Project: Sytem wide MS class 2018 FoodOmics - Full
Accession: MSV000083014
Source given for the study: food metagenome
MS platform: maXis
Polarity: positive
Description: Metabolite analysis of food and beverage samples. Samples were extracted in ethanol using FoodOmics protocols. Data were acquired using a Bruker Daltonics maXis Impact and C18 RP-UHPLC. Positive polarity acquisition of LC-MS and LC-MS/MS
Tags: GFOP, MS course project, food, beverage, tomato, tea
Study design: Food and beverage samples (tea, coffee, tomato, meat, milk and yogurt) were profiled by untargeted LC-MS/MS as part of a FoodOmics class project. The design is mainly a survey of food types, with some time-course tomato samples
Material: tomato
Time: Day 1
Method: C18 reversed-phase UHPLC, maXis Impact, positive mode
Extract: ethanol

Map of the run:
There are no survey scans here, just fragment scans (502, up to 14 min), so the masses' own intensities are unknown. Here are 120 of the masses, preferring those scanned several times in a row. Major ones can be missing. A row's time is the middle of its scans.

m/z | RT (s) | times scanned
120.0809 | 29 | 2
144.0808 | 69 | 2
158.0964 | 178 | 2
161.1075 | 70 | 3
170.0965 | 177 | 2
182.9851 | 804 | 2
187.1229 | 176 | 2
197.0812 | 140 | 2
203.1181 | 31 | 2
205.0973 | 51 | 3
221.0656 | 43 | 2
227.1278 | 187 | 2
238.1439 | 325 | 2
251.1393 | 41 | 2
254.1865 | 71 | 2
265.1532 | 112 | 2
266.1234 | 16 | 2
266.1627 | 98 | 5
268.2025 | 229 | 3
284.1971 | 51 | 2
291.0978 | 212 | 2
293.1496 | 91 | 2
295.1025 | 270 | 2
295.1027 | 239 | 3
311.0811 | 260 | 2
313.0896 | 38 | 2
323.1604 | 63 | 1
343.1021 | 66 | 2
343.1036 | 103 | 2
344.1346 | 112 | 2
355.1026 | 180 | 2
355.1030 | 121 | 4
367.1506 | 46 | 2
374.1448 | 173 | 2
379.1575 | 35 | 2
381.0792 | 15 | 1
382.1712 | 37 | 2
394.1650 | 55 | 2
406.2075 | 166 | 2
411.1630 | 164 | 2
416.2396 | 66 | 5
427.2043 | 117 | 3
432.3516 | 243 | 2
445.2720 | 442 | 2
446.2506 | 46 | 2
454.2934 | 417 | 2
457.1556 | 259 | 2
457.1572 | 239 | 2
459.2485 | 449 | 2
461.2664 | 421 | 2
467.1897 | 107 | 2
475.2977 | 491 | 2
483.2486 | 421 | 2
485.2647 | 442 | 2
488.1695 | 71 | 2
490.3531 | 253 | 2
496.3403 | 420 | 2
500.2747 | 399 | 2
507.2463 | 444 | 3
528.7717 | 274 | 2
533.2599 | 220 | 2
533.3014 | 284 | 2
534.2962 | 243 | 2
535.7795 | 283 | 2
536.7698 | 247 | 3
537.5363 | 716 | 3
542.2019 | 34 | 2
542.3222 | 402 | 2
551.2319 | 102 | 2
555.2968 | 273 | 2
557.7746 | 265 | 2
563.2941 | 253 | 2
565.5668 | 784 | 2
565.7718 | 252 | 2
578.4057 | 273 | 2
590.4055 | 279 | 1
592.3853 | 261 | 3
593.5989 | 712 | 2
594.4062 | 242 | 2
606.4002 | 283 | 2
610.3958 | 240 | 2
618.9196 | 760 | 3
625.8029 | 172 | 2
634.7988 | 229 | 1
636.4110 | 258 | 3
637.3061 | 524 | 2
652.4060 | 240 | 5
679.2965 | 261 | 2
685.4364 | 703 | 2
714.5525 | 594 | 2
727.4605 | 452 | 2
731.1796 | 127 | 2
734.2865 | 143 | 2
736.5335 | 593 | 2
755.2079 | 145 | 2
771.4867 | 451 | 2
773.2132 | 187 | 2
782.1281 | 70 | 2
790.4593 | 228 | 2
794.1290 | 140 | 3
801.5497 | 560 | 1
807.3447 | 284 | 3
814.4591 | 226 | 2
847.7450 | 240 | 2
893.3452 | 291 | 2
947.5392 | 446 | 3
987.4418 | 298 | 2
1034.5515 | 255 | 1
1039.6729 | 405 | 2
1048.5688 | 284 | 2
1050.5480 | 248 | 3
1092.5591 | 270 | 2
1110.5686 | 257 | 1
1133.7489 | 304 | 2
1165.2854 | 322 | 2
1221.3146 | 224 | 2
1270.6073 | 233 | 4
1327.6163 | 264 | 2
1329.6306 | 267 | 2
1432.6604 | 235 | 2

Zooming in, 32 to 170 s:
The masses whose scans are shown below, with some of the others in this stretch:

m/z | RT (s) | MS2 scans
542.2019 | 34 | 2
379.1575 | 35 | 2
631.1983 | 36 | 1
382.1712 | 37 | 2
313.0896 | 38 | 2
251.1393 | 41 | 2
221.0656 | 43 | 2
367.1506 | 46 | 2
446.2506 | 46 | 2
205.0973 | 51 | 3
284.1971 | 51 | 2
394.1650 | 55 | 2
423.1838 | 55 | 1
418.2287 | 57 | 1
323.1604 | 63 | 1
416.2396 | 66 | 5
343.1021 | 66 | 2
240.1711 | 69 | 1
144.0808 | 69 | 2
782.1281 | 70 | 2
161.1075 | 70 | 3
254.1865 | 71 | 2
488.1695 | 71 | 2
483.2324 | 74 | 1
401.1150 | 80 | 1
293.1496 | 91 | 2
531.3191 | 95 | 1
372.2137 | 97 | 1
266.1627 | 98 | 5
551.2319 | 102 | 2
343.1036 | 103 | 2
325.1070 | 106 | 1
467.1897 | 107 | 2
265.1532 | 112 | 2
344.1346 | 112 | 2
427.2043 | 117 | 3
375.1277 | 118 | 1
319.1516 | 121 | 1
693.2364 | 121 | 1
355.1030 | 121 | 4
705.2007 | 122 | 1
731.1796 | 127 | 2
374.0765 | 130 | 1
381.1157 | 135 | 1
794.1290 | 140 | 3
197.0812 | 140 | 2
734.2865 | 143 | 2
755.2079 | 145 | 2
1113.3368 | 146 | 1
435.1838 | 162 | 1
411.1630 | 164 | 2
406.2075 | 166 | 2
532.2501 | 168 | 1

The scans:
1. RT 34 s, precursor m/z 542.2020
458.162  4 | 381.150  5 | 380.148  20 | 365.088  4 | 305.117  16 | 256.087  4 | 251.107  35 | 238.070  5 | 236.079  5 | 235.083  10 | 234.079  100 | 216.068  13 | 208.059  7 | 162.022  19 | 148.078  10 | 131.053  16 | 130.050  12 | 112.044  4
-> C20H36N3O12S+; most likely C20H35N3O12S as [M+H]+. No structure assigned. Likely class: Carboxylic acids and derivatives.
Annotated peaks:
- 130.050 = C5H8NO3+
- 131.053 = C6H11OS+
- 162.022 = C5H8NO3S+
- 216.068 = C15H8N2+•
- 234.079 = C9H16NO4S+
- 305.117 = C12H21N2O5S+
- 365.088 = C17H17O9+
- 380.148 = C14H26N3O7S+ (loss of C6H10O5)

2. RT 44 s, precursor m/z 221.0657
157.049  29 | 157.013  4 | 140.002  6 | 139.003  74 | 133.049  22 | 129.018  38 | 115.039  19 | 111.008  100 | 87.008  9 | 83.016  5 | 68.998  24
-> C8H13O7+; most likely C8H12O7 as [M+H]+. No structure assigned. Likely class: Carboxylic acids and derivatives.
Annotated peaks:
- 68.998 = C3HO2+ (loss of C5H12O5)
- 87.008 = C3H3O3+ (loss of C5H10O4)
- 111.008 = C5H3O3+
- 115.039 = C5H7O3+ (loss of C3H6O4)
- 129.018 = C5H5O4+ (loss of C3H8O3)
- 157.013 = C6H5O5+
- 157.049 = C7H9O4+ (loss of CH2O2 + H2O)
Candidates for C8H12O7 [M+H]+, with the chance of each:
- 2-(2-ethoxy-2-oxoethyl)-2-hydroxybutanedioic acid, CCOC(=O)CC(O)(CC(=O)O)C(=O)O, p=0.40
- Citronensauredimethylester, COC(=O)CC(O)(CC(=O)OC)C(=O)O, p=0.04
- 3-ethoxycarbonyl-3-hydroxypentanedioic acid, CCOC(=O)C(O)(CC(=O)O)CC(=O)O, p=0.03
- none of these, p=0.53

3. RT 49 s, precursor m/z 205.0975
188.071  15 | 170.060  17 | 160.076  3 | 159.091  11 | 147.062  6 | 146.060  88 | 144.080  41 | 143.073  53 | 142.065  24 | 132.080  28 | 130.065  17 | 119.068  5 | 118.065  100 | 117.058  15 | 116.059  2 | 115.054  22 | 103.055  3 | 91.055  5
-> Putatively Tryptophan (C11H12N2O2, [M+H]+): NC(Cc1c[nH]c2ccccc12)C(=O)O. Belongs to Organoheterocyclic compounds / Indoles and derivatives.
Annotated peaks:
- 91.055 = C7H7+ (loss of C4H6N2O2)
- 115.054 = C9H7+ (loss of C2H6N2O2)
- 117.058 = C8H7N+•
- 118.065 = C8H8N+ (*c1c[nH]c2ccccc12)
- 130.065 = C9H8N+ indolylmethyl (quinolinium)
- 132.080 = C9H10N+ (*Cc1c[nH]c2ccccc12)
- 142.065 = C10H8N+ (loss of CH5NO2)
- 143.073 = C10H9N+•
- 144.080 = C10H10N+ (loss of CH3NO2)
- 146.060 = C9H8NO+ (loss of C2H5NO)
- 159.091 = C10H11N2+ tryptophan immonium
- 170.060 = C11H8NO+ (loss of H2O + NH3)
- 188.071 = C11H10NO2+ (loss of NH3)

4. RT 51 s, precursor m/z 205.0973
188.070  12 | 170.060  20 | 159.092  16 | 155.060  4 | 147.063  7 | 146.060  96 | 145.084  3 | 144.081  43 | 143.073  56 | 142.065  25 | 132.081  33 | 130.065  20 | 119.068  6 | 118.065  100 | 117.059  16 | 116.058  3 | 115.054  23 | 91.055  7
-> [M+H]+ of Tryptophan (C11H12N2O2); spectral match. NC(Cc1c[nH]c2ccccc12)C(=O)O. (Organoheterocyclic compounds / Indoles and derivatives).
Annotated peaks:
- 91.055 = C7H7+ (loss of C4H6N2O2)
- 115.054 = C9H7+ (loss of C2H6N2O2)
- 118.065 = C8H8N+ (*c1c[nH]c2ccccc12)
- 130.065 = C9H8N+ indolylmethyl (quinolinium)
- 132.081 = C9H10N+ (*Cc1c[nH]c2ccccc12)
- 142.065 = C10H8N+ (loss of CH5NO2)
- 143.073 = C10H9N+•
- 144.081 = C10H10N+ (loss of CH3NO2)
- 146.060 = C9H8NO+ (loss of C2H5NO)
- 159.092 = C10H11N2+ tryptophan immonium
- 170.060 = C11H8NO+ (loss of H2O + NH3)
- 188.070 = C11H10NO2+ (loss of NH3)

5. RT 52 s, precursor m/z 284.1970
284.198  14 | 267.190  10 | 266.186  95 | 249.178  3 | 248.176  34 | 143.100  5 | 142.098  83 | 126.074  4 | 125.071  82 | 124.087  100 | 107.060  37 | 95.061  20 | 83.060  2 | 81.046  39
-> C14H26N3O3+; most likely C14H25N3O3 as [M+H]+. No structure assigned.
Annotated peaks:
- 81.046 = C4H5N2+
- 95.061 = C5H7N2+ (loss of C9H19NO3)
- 107.060 = C6H7N2+ (loss of C8H19NO3)
- 124.087 = C6H10N3+ (loss of C8H16O3)
- 125.071 = C6H9N2O+ (loss of C8H17NO2)
- 142.098 = C6H12N3O+ (loss of C8H14O2)
- 248.176 = C14H22N3O+ (loss of 2 H2O)
- 266.186 = C14H24N3O2+ (loss of H2O)
- 284.198 = C14H26N3O3+ (precursor)
Candidates for C14H25N3O3 [M+H]+, with the chance of each:
- CCCCCC(O)CC(=O)NC(CO)Cc1cnc[nH]1 (in silico), p=0.07
- CCC(O)CCCCC(=O)NC(CO)Cc1cnc[nH]1 (in silico), p=0.03
- O=C(CCCCCCCO)NC(CO)Cc1cnc[nH]1 (in silico), p=0.03
- none of these, p=0.87

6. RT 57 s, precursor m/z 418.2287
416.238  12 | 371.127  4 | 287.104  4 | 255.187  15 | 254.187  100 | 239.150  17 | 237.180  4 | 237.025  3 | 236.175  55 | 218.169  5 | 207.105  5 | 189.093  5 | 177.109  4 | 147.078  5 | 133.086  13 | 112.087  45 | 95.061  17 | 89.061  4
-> Best ion formula, uncertain: C16H36NO11+. Another ion of the same compound would help confirm this.

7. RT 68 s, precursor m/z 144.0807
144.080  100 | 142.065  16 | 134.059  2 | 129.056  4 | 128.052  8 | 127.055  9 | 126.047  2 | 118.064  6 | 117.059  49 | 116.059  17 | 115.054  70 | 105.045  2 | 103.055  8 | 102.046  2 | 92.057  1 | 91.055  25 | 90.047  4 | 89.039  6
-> The ion is C10H10N+. Likely class: Indoles and derivatives.
Annotated peaks:
- 89.039 = C7H5+ (loss of C3H5N)
- 91.055 = C7H7+ (loss of C3H3N)
- 103.055 = C8H7+ (loss of C2H3N)
- 115.054 = C9H7+ (loss of CH3N)
- 127.055 = C10H7+ (loss of NH3)
- 144.080 = C10H10N+ (precursor)

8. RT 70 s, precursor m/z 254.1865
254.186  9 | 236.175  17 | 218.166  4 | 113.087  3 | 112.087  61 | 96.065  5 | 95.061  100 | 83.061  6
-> C13H24N3O2+; most likely C13H23N3O2 as [M+H]+. No structure assigned. Likely class: Fatty Acyls.
Annotated peaks:
- 83.061 = C4H7N2+ (loss of C9H17NO2)
- 95.061 = C5H7N2+ (loss of C8H17NO2)
- 112.087 = C5H10N3+ (loss of C8H14O2)
- 254.186 = C13H24N3O2+ (precursor)
Candidates for C13H23N3O2 [M+H]+, with the chance of each:
- CCCCCC(O)CC(=O)NCCc1cnc[nH]1 (in silico), p=0.14
- none of these, p=0.86

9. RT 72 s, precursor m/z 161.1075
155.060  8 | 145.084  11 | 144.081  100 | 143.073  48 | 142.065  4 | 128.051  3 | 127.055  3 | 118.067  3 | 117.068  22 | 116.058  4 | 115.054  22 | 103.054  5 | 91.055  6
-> Likely Tryptamine, NCCc1c[nH]c2ccccc12 (C10H12N2, [M+H]+). Likely class: Indoles and derivatives.
Annotated peaks:
- 91.055 = C7H7+ (loss of C3H6N2)
- 103.054 = C8H7+ (loss of C2H6N2)
- 115.054 = C9H7+ (loss of CH6N2)
- 143.073 = C10H9N+•
- 144.081 = C10H10N+ (loss of NH3)
Candidates for C10H12N2 [M+H]+, with the chance of each:
- Tryptamine, NCCc1c[nH]c2ccccc12, p=0.83
- none of these, p=0.17

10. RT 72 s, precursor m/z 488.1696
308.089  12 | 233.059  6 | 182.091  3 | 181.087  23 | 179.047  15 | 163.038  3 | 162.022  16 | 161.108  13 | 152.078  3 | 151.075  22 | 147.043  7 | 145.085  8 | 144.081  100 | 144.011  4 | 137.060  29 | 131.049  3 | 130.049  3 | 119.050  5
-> C20H30N3O9S+; most likely C20H29N3O9S as [M+H]+. No structure assigned. Likely class: Carboxylic acids and derivatives. A better scan would help confirm this.
Annotated peaks:
- 119.050 = C8H7O+
- 137.060 = C8H9O2+
- 144.081 = C10H10N+
- 151.075 = C9H11O2+
- 161.108 = C10H13N2+
- 162.022 = C5H8NO3S+
- 181.087 = C10H13O3+
Candidates for C20H29N3O9S [M+H]+, with the chance of each:
- COc1cc(C(CCO)SCC(NC(=O)CCC(N)C(=O)O)C(=O)NCC(=O)O)ccc1O (in silico), p=0.15
- COc1cc(CC(CO)SCC(NC(=O)CCC(N)C(=O)O)C(=O)NCC(=O)O)ccc1O, p=0.05
- none of these, p=0.80

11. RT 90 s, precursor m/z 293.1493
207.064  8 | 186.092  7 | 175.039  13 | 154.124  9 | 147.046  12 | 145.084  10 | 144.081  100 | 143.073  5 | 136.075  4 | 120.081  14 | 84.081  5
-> C15H21N2O4+; most likely C15H20N2O4 as [M+H]+. No structure assigned. A better scan would help confirm this.
Annotated peaks:
- 84.081 = C5H10N+
- 120.081 = C8H10N+ (loss of C7H11NO4)
- 136.075 = C8H10NO+ (loss of C7H11NO3)
- 144.081 = C10H10N+ (loss of C5H11NO4)
- 175.039 = C10H7O3+ (loss of C5H14N2O)
- 186.092 = C12H12NO+ (loss of C3H9NO3)
- 207.064 = C11H11O4+ (loss of C4H10N2)
Candidates for C15H20N2O4 [M+H]+, with the chance of each:
- NC(CCCCNC(=O)C=Cc1ccc(O)cc1)C(=O)O (in silico), p=0.11
- none of these, p=0.89

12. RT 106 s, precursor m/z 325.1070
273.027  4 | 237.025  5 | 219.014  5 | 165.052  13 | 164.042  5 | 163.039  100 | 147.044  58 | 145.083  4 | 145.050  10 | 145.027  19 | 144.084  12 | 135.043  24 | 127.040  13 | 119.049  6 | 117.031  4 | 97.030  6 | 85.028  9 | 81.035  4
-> C19H17O5+; most likely C19H16O5 as [M+H]+. No structure assigned.
Annotated peaks:
- 85.028 = C4H5O2+
- 119.049 = C8H7O+
- 127.040 = C6H7O3+ (loss of C13H10O2)
- 145.050 = C6H9O4+ (loss of C13H8O)
- 147.044 = C9H7O2+ (loss of C10H10O3)
- 163.039 = C9H7O3+ (loss of C10H10O2)

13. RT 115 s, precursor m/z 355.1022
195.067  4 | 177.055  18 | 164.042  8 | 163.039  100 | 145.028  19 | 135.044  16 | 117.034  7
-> Putatively Chlorogenic Acid (C16H18O9, [M+H]+): O=C(C=Cc1ccc(O)c(O)c1)OC1CC(O)(C(=O)O)CC(O)C1O Ambiguous: Cryptochlorogenic acid (O=C(C=Cc1ccc(O)c(O)c1)OC1C(O)CC(O)(C(=O)O)CC1O) fits too. Class: Organic oxygen compounds / Organooxygen compounds.
Annotated peaks:
- 117.034 = C8H5O+
- 135.044 = C8H7O2+
- 145.028 = C9H5O2+
- 163.039 = C9H7O3+ (loss of C7H12O6)

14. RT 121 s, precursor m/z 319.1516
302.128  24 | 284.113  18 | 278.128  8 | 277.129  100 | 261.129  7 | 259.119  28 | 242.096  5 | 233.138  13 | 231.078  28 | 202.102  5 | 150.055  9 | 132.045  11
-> Formula candidates: C14H27N2O2S2+ 0.09. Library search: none.

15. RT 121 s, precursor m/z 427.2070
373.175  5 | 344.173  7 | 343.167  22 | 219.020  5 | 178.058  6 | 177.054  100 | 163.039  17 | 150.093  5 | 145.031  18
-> C20H31N2O8+; most likely C20H30N2O8 as [M+H]+. No structure assigned. Likely class: Cinnamic acids and derivatives.
Annotated peaks:
- 163.039 = C9H7O3+
- 177.054 = C10H9O3+
- 373.175 = C20H25N2O5+ (loss of 3 H2O)
Candidates for C20H30N2O8 [M+H]+, with the chance of each:
- COc1cc(C=CC(=O)NCCCCNCC(=O)C(O)C(O)C(O)CO)ccc1O (in silico), p=0.21
- none of these, p=0.79

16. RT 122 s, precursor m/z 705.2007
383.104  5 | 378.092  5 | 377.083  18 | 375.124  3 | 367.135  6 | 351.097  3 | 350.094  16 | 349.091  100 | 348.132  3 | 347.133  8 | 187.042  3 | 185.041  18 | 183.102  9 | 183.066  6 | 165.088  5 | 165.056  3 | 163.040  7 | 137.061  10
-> Best ion formula, uncertain: C31H38NaO17+.
Annotated peaks:
- 137.061 = C8H9O2+
- 165.088 = C8H14NaO2+
- 183.066 = C9H11O4+
- 183.102 = C10H15O3+
- 349.091 = C17H17O8+
- 377.083 = C16H18NaO9+

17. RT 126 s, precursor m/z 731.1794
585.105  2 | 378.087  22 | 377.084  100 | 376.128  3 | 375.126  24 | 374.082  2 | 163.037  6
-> The ion is C32H36NaO18+. Likely class: Organooxygen compounds.
Annotated peaks:
- 163.037 = C7H8NaO3+
- 375.126 = C14H24NaO10+
- 377.084 = C16H18NaO9+

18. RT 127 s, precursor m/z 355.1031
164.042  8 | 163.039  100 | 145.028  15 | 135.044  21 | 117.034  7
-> Chlorogenic Acid, C16H18O9, [M+H]+, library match (level 2). SMILES C1C(O)C(O)C(OC(=O)C=Cc2ccc(O)c(O)c2)CC1(O)C(=O)O Alternative with the same formula: Cryptochlorogenic acid (O=C(C=Cc1ccc(O)c(O)c1)OC1C(O)CC(O)(C(=O)O)CC1O). (Organic oxygen compounds > Organooxygen compounds).
Annotated peaks:
- 117.034 = C8H5O+
- 135.044 = C8H7O2+
- 145.028 = C9H5O2+
- 163.039 = C9H7O3+ (loss of C7H12O6)

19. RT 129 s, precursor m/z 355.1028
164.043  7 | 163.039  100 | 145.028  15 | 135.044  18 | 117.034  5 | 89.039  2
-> Level 2: Chlorogenic Acid | C16H18O9 | [M+H]+ | O=C(C=Cc1ccc(O)c(O)c1)OC1CC(O)(C(=O)O)CC(O)C1O The spectrum does not separate it from Cryptochlorogenic acid (O=C(C=Cc1ccc(O)c(O)c1)OC1C(O)CC(O)(C(=O)O)CC1O). Class: Organic oxygen compounds / Organooxygen compounds.
Annotated peaks:
- 89.039 = C7H5+
- 117.034 = C8H5O+
- 135.044 = C8H7O2+
- 145.028 = C9H5O2+
- 163.039 = C9H7O3+ (loss of C7H12O6)

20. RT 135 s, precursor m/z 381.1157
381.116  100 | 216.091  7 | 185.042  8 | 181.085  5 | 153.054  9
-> Best ion formula, uncertain: C16H22NaO9+.
Annotated peaks:
- 181.085 = C10H13O3+
- 185.042 = C6H10NaO5+ (loss of C10H12O4)
- 381.116 = C16H22NaO9+ (precursor)

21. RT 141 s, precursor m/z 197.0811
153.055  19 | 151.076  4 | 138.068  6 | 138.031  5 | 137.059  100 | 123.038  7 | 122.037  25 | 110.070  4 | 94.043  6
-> [M+H]+ of C10H12O4; a weak lead is 4Hydroxy3MEthoxyPhenylPropionic acid, COc1cc(CCC(=O)O)ccc1O or something close to it. Likely class: Phenols.
Annotated peaks:
- 122.037 = C7H6O2+•
- 137.059 = C8H9O2+ (loss of C2H4O2)
- 151.076 = C9H11O2+ (loss of CH2O2)
- 153.055 = C8H9O3+ (loss of C2H4O)
Candidates for C10H12O4 [M+H]+, with the chance of each:
- 4Hydroxy3MEthoxyPhenylPropionic acid, COc1cc(CCC(=O)O)ccc1O, p=0.45
- COC(=O)Cc1ccc(O)c(OC)c1, p=0.14
- none of these, p=0.41

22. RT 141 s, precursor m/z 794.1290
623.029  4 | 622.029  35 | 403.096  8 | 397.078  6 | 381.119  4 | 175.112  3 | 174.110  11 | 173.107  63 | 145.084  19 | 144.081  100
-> By mass alone: 173.107 C11H13N2+, 144.081 C10H10N+. No confident formula. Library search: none.

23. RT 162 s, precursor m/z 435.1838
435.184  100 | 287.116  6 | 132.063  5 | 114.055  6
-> The ion is C17H32NaO11+. Another ion of the same compound would help confirm this.

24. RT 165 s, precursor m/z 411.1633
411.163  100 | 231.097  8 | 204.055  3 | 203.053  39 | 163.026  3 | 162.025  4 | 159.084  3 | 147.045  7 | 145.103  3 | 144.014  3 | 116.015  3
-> C18H28NaO9+; most likely C18H28O9 as [M+Na]+. No structure assigned. A better scan would help confirm this.
Annotated peaks:
- 203.053 = C6H12NaO6+
- 411.163 = C18H28NaO9+ (precursor)
Candidates for C18H28O9 [M+Na]+, with the chance of each:
- beta-Glucopyranosyl-11-hydroxyjasmonic acid, CC(C=CCC1C(=O)CCC1CC(=O)O)OC1OC(CO)C(O)C(O)C1O, p=0.09
- CC=CC(CC1C(=O)CCC1CC(=O)O)OC1OC(CO)C(O)C(O)C1O, p=0.07
- none of these, p=0.84

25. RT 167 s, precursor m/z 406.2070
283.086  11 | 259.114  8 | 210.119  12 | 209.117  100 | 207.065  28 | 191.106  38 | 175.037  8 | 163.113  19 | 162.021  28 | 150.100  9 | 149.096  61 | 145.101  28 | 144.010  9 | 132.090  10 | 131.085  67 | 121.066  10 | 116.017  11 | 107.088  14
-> Comes out with scan 24, and together they fit one molecule, C18H28O9, as [M+Na]+ there and [M+NH4]+ here. [M+NH4]+ of C18H28O9; a weak lead is 12:4+3O fatty acyl hexoside, O=C(O)CC1CCC(=O)C1CC=CCCOC1OC(CO)C(O)C(O)C1O or something close to it. Likely class: Fatty Acyls.
Annotated peaks:
- 131.085 = C10H11+
- 145.101 = C11H13+
- 149.096 = C10H13O+
- 191.106 = C12H15O2+
- 207.065 = C11H11O4+
- 209.117 = C12H17O3+ (loss of C6H15NO6)

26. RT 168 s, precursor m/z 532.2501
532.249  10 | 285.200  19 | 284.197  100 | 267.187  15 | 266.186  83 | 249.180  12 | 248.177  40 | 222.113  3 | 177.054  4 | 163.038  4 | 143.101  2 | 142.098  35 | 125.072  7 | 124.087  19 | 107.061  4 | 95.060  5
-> Best ion formula, uncertain: C23H38N3O11+.
Annotated peaks:
- 95.060 = C5H7N2+
- 107.061 = C6H7N2+
- 124.087 = C6H10N3+
- 142.098 = C6H12N3O+
- 248.177 = C14H22N3O+
- 266.186 = C14H24N3O2+
- 284.197 = C14H26N3O3+
- 532.249 = C23H38N3O11+ (precursor)

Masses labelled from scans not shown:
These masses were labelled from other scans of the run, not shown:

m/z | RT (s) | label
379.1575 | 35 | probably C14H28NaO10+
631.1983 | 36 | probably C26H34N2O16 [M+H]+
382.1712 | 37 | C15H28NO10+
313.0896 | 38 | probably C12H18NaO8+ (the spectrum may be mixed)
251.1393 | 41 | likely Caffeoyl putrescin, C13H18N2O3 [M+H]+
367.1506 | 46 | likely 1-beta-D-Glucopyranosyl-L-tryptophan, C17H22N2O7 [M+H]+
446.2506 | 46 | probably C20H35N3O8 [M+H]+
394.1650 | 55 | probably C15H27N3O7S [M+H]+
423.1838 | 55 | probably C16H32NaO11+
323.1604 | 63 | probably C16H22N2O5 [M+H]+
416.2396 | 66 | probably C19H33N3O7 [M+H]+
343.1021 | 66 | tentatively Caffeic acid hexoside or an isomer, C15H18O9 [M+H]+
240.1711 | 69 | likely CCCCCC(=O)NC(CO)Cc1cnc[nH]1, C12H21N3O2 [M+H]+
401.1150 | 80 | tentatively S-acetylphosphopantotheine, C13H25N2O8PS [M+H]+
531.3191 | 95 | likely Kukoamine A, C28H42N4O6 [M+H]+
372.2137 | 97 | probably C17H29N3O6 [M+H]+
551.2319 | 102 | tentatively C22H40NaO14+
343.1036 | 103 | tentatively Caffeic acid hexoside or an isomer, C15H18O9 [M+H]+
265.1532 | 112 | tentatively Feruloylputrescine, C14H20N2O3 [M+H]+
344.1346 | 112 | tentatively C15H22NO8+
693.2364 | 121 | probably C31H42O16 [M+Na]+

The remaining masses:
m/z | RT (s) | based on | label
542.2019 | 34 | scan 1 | probably C20H35N3O12S [M+H]+
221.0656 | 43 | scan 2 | probably C8H12O7 [M+H]+
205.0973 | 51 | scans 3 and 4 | putatively Tryptophan, C11H12N2O2 [M+H]+
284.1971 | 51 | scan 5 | probably C14H25N3O3 [M+H]+
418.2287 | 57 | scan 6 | tentatively C16H36NO11+
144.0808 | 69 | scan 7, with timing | probably [M+H-NH3]+ of the molecule that gives 161.1075 (likely Tryptamine)
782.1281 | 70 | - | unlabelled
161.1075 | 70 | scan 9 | likely Tryptamine, C10H12N2 [M+H]+
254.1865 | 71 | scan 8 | probably C13H23N3O2 [M+H]+
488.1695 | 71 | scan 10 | probably C20H29N3O9S [M+H]+
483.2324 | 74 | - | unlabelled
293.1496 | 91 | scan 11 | probably C15H20N2O4 [M+H]+
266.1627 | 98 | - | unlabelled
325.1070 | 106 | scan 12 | probably C19H16O5 [M+H]+
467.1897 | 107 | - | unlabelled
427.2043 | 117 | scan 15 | probably C20H30N2O8 [M+H]+
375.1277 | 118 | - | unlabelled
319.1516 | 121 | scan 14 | unlabelled
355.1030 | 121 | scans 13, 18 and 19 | putatively Chlorogenic Acid or an isomer, C16H18O9 [M+H]+
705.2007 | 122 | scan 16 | tentatively C31H38NaO17+
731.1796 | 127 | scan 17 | C32H36NaO18+
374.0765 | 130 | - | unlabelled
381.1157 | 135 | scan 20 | tentatively C16H22NaO9+
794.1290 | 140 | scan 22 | unlabelled
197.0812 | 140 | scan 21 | tentatively 4Hydroxy3MEthoxyPhenylPropionic acid or an isomer, C10H12O4 [M+H]+
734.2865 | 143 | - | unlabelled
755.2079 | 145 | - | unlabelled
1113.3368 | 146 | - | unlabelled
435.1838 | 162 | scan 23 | probably C17H32NaO11+
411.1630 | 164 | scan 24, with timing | probably [M+Na]+ of the molecule that gives 406.2075 (tentatively 12:4+3O fatty acyl hexoside or an isomer)
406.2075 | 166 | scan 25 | tentatively 12:4+3O fatty acyl hexoside or an isomer, C18H28O9 [M+NH4]+
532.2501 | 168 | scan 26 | tentatively C23H38N3O11+

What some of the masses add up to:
- At 70 s, 2 masses probably come from one molecule, likely Tryptamine (C10H12N2): 161.1075 [M+H]+ and 144.0808 [M+H-NH3]+.
- At 166 s, 2 masses probably come from one molecule, tentatively 12:4+3O fatty acyl hexoside or an isomer (C18H28O9): 406.2075 [M+NH4]+ and 411.1630 [M+Na]+.